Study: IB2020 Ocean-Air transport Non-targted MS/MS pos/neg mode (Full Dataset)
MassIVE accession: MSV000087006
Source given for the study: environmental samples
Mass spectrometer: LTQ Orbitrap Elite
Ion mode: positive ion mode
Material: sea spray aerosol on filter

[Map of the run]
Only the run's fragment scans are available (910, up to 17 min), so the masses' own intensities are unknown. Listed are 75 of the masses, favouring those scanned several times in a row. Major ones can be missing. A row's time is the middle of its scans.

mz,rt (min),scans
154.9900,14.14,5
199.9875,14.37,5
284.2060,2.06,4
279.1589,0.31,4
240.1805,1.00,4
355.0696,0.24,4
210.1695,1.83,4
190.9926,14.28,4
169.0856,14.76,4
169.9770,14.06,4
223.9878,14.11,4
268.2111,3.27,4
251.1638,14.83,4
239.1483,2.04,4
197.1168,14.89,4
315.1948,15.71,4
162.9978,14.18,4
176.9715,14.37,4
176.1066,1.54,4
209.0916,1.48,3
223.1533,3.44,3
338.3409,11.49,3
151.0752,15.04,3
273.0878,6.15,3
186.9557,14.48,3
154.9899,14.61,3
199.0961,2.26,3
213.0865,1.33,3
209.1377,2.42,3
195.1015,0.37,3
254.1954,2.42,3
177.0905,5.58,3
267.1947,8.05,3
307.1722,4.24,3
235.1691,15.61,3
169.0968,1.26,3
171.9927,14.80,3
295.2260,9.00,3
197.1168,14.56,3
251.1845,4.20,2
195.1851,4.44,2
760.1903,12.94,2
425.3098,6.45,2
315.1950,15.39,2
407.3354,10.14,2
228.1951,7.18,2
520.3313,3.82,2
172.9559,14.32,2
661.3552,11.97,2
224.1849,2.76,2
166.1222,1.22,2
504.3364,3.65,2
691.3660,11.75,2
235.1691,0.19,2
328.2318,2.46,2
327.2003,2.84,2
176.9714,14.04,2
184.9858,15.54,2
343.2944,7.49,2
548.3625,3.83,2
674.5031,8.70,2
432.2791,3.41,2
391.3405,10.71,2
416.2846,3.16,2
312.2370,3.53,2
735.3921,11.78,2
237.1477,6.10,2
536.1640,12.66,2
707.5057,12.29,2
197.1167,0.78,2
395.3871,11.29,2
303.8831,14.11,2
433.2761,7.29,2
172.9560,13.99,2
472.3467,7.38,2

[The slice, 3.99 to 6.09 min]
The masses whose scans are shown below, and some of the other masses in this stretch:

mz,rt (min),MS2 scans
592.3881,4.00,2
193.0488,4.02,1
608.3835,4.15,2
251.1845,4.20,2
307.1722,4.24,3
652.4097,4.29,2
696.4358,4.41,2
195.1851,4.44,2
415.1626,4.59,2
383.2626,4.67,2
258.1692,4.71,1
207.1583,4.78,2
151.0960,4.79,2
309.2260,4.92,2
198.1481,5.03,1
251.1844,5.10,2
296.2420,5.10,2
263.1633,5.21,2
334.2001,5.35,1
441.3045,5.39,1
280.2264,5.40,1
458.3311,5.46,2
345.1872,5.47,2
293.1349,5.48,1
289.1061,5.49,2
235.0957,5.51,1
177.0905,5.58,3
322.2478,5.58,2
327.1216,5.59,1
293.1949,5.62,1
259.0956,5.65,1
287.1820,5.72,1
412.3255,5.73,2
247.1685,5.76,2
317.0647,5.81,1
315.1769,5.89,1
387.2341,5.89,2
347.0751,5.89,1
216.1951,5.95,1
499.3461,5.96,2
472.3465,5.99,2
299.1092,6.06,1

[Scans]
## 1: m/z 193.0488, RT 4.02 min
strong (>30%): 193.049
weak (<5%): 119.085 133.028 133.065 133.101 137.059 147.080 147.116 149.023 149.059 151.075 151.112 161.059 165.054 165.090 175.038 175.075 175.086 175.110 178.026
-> Composition C10H9O4+; not identified further.

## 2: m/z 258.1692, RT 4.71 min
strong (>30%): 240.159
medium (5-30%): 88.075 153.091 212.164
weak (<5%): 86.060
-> Ion C13H24NO4+, likely [M+H]+ of C13H23NO4; structure open. Estimated probability 0.95.
Peak assignments:
- 88.075: C4H10NO+
- 153.091: C9H13O2+
- 212.164: C12H22NO2+ (CH2O2 lost)
- 240.159: C13H22NO3+ (H2O lost)
Possible structures for C13H23NO4 [M+H]+ (probability):
- O=C(O)CCCCCCCC(=O)N1CCOCC1 (in silico) (0.20)
- something else (0.80)

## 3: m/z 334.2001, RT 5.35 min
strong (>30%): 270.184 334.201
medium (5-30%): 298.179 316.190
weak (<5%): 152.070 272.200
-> Ion C19H28NO4+, likely [M+H]+ of C19H27NO4; structure open. Estimated probability 0.97.
Peak assignments:
- 152.070: C8H10NO2+
- 270.184: C18H24NO+ (CH2O2 + H2O lost)
- 298.179: C19H24NO2+ (2 H2O lost)
- 316.190: C19H26NO3+ (H2O lost)
- 334.201: C19H28NO4+ (precursor)
Possible structures for C19H27NO4 [M+H]+ (probability):
- CC12CCC(=O)NC1=CCC1C2C(O)CC2(C)C(C(=O)O)CCC12 (in silico) (0.06)
- CC12C=CC(=O)NC1CCC1(O)C2CCC2(C)C(C(=O)O)CCC21 (in silico) (0.04)
- CC12CCC3C(CC=C4NC(=O)CCC43CO)C1CCC2C(=O)O (in silico) (0.03)
- CC12C=CC(=O)NC1CC(O)C1C2CCC2(C)C(C(=O)O)CCC12 (in silico) (0.03)
- something else (0.84)

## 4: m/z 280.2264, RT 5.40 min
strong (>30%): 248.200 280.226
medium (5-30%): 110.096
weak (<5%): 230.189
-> Ion C17H30NO2+, likely [M+H]+ of C17H29NO2; structure open. Estimated probability 0.76.
Peak assignments:
- 110.096: C7H12N+
- 248.200: C16H26NO+ (CH4O lost)
- 280.226: C17H30NO2+ (precursor)

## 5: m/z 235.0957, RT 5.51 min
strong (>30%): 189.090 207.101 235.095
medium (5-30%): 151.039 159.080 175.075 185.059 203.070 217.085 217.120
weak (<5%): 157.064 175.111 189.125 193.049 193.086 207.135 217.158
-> Composition C13H15O4+; not identified further. Estimated probability 1.00.
Peak assignments:
- 151.039: C8H7O3+ (C5H8O lost)
- 159.080: C11H11O+ (C2H4O3 lost)
- 175.075: C11H11O2+ (C2H4O2 lost)
- 185.059: C12H9O2+
- 189.090: C12H13O2+ (CH2O2 lost)
- 193.086: C11H13O3+ (C2H2O lost)
- 203.070: C12H11O3+ (CH4O lost)
- 207.101: C12H15O3+ (CO lost)
- 217.085: C13H13O3+ (H2O lost)
- 235.095: C13H15O4+ (precursor)

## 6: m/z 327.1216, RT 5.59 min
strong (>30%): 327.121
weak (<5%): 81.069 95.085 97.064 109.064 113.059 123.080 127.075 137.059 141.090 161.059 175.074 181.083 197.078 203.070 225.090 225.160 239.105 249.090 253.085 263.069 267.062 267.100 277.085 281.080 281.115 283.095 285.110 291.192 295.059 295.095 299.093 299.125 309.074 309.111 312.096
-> Composition C19H19O5+; not identified further. Estimated probability 0.99.
Peak assignments:
- 81.069: C6H9+
- 95.085: C7H11+
- 97.064: C6H9O+
- 109.064: C7H9O+
- 113.059: C6H9O2+
- 123.080: C8H11O+
- 127.075: C7H11O2+
- 137.059: C8H9O2+
- 141.090: C8H13O2+
- 161.059: C10H9O2+
- 175.074: C11H11O2+
- 203.070: C12H11O3+
- 225.090: C15H13O2+
- 239.105: C16H15O2+ (C3H4O3 lost)
- 249.090: C17H13O2+ (C2H6O3 lost)
- 253.085: C16H13O3+ (C3H6O2 lost)
- 263.069: C17H11O3+
- 277.085: C18H13O3+
- 281.080: C17H13O4+ (C2H6O lost)
- 281.115: C18H17O3+ (CH2O2 lost)
- 283.095: C17H15O4+ (C2H4O lost)
- 285.110: C17H17O4+ (C2H2O lost)
- 295.095: C18H15O4+ (CH4O lost)
- 309.111: C19H17O4+ (H2O lost)
- 327.121: C19H19O5+ (precursor)

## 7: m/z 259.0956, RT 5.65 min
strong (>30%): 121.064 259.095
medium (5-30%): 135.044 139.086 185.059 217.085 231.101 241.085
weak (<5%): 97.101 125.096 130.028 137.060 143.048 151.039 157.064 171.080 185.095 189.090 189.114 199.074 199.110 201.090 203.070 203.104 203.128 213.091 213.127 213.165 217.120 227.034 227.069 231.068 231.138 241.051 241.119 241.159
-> Composition C15H15O4+; not identified further. Estimated probability 1.00.
Peak assignments:
- 121.064: C8H9O+
- 135.044: C8H7O2+
- 143.048: C10H7O+
- 151.039: C8H7O3+
- 157.064: C11H9O+
- 171.080: C12H11O+ (C3H4O3 lost)
- 185.059: C12H9O2+ (C3H6O2 lost)
- 199.074: C13H11O2+ (C2H4O2 lost)
- 201.090: C13H13O2+ (C2H2O2 lost)
- 213.091: C14H13O2+ (CH2O2 lost)
- 217.085: C13H13O3+ (C2H2O lost)
- 227.069: C14H11O3+ (CH4O lost)
- 231.101: C14H15O3+ (CO lost)
- 241.085: C15H13O3+ (H2O lost)
- 259.095: C15H15O4+ (precursor)

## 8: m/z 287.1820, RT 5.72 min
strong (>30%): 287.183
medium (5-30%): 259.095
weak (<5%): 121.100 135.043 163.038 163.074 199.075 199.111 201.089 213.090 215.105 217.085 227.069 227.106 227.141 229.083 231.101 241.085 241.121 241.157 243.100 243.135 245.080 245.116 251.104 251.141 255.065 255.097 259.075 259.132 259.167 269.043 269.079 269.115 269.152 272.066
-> Best ion formula, uncertain: C13H28NaO5+. Another ion of the same compound would help confirm this.

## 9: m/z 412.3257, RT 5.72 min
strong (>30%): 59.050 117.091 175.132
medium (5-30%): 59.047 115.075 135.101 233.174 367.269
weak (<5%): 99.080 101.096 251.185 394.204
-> Ion C20H46NO7+, likely [M+NH4]+ of C20H42O7; structure open. Estimated probability 0.86. Likely class: Organooxygen compounds.
Peak assignments:
- 59.050: C3H7O+
- 99.080: C6H11O+
- 115.075: C6H11O2+
- 117.091: C6H13O2+
- 135.101: C6H15O3+
- 175.132: C9H19O3+
- 251.185: C12H27O5+
Possible structures for C20H42O7 [M+NH4]+ (probability):
- CCOC(C)COC(C)COC(C)COC(C)COC(C)COC(C)CO (0.34)
- CCOCC(C)OCC(C)OCC(C)OCC(C)OCC(C)OCC(C)O (0.25)
- something else (0.41)

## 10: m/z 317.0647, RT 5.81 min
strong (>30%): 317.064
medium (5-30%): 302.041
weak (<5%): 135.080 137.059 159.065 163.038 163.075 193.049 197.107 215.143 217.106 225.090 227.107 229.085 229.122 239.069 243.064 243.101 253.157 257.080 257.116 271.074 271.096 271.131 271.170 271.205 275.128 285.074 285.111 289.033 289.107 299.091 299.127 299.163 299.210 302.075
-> Best ion formula, uncertain: C16H13O7+. Estimated probability 0.86. Likely class: Flavonoids.
Peak assignments:
- 137.059: C8H9O2+
- 163.038: C9H7O3+
- 193.049: C10H9O4+
- 229.085: C14H13O3+ (C2O4 lost)
- 239.069: C15H11O3+ (CH2O4 lost)
- 243.064: C14H11O4+ (C2H2O3 lost)
- 289.033: C14H9O7+ (C2H4 lost)
- 302.041: C15H10O7+•
- 317.064: C16H13O7+ (precursor)

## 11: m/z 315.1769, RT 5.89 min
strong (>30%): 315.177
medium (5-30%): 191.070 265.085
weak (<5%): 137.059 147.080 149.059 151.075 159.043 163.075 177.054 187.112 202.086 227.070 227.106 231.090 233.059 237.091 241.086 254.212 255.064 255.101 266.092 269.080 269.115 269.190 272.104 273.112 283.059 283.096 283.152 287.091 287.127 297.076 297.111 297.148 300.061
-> Probably not a sample metabolite as such: calcium adduct ion, CaC14H31N2OS+. Estimated probability 0.50.

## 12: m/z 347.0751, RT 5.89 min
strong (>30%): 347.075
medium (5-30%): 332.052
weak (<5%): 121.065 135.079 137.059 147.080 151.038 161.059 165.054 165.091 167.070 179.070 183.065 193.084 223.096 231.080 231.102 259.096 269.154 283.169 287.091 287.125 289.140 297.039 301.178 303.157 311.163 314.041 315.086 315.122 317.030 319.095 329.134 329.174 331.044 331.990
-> Ion C17H15O8+, likely [M+H]+ of C17H14O8; structure open. Estimated probability 0.96. Likely class: Flavonoids.
Peak assignments:
- 121.065: C8H9O+
- 135.079: C9H11O+
- 137.059: C8H9O2+
- 147.080: C10H11O+
- 151.038: C8H7O3+
- 161.059: C10H9O2+
- 165.054: C9H9O3+
- 167.070: C9H11O3+
- 179.070: C10H11O3+
- 183.065: C9H11O4+
- 259.096: C15H15O4+ (C2O4 lost)
- 297.039: C16H9O6+
- 314.041: C16H10O7+•
- 331.044: C16H11O8+ (CH4 lost)
- 332.052: C16H12O8+•
- 347.075: C17H15O8+ (precursor)

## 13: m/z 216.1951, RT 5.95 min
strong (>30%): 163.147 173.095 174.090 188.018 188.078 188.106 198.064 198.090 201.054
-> Best ion formula, uncertain: C12H26NO2+.

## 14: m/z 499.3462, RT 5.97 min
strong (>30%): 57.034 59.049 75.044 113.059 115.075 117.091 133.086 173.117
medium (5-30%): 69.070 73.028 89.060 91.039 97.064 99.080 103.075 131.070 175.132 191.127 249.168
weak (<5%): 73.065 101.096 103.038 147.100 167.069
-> Composition C24H51O10+; not identified further. Estimated probability 0.97.
Peak assignments:
- 57.034: C3H5O+
- 59.049: C3H7O+
- 69.070: C5H9+
- 73.028: C3H5O2+
- 75.044: C3H7O2+
- 89.060: C4H9O2+
- 91.039: C3H7O3+
- 97.064: C6H9O+
- 99.080: C6H11O+
- 103.075: C5H11O2+
- 113.059: C6H9O2+
- 115.075: C6H11O2+
- 117.091: C6H13O2+
- 131.070: C6H11O3+
- 133.086: C6H13O3+
- 147.100: C7H15O3+
- 173.117: C9H17O3+
- 175.132: C9H19O3+
- 191.127: C9H19O4+

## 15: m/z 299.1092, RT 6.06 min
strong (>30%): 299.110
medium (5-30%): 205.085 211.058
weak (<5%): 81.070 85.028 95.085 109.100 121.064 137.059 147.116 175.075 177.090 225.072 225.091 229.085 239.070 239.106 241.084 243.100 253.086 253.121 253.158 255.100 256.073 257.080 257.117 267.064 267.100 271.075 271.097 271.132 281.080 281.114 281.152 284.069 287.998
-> Probably not a sample metabolite as such: calcium adduct ion, CaC12H23N2O2S+. Estimated probability 0.55.

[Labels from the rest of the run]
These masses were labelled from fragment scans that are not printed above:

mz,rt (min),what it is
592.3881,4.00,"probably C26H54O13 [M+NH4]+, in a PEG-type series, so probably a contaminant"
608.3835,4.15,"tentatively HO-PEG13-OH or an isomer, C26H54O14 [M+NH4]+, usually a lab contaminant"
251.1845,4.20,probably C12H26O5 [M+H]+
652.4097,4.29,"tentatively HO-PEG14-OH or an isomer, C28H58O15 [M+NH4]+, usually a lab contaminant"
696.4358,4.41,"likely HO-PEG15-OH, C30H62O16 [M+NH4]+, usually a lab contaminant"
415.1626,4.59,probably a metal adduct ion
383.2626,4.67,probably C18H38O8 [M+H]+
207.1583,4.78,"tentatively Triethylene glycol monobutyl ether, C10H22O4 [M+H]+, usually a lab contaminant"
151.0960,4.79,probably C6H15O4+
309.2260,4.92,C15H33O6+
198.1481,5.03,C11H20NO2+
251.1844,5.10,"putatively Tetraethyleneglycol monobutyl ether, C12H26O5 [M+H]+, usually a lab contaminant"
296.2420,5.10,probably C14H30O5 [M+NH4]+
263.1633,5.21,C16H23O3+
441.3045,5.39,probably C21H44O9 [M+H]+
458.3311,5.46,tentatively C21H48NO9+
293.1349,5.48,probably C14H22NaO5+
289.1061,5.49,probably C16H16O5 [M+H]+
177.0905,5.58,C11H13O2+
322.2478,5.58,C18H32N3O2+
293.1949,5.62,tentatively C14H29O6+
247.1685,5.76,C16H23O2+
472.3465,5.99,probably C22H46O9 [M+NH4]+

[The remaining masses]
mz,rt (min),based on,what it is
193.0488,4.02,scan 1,probably C10H9O4+
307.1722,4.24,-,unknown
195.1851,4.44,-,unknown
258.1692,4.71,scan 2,probably C13H23NO4 [M+H]+
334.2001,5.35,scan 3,probably C19H27NO4 [M+H]+
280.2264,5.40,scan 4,probably C17H29NO2 [M+H]+
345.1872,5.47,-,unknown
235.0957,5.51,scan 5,C13H15O4+
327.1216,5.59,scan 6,C19H19O5+
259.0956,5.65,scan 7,C15H15O4+
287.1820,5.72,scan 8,tentatively C13H28NaO5+
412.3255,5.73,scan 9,probably C20H42O7 [M+NH4]+
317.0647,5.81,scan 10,tentatively C16H13O7+
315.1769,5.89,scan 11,probably a calcium adduct ion
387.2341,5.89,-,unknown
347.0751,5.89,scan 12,probably C17H14O8 [M+H]+
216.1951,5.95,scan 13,tentatively C12H26NO2+
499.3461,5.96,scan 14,C24H51O10+
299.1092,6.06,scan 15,probably a calcium adduct ion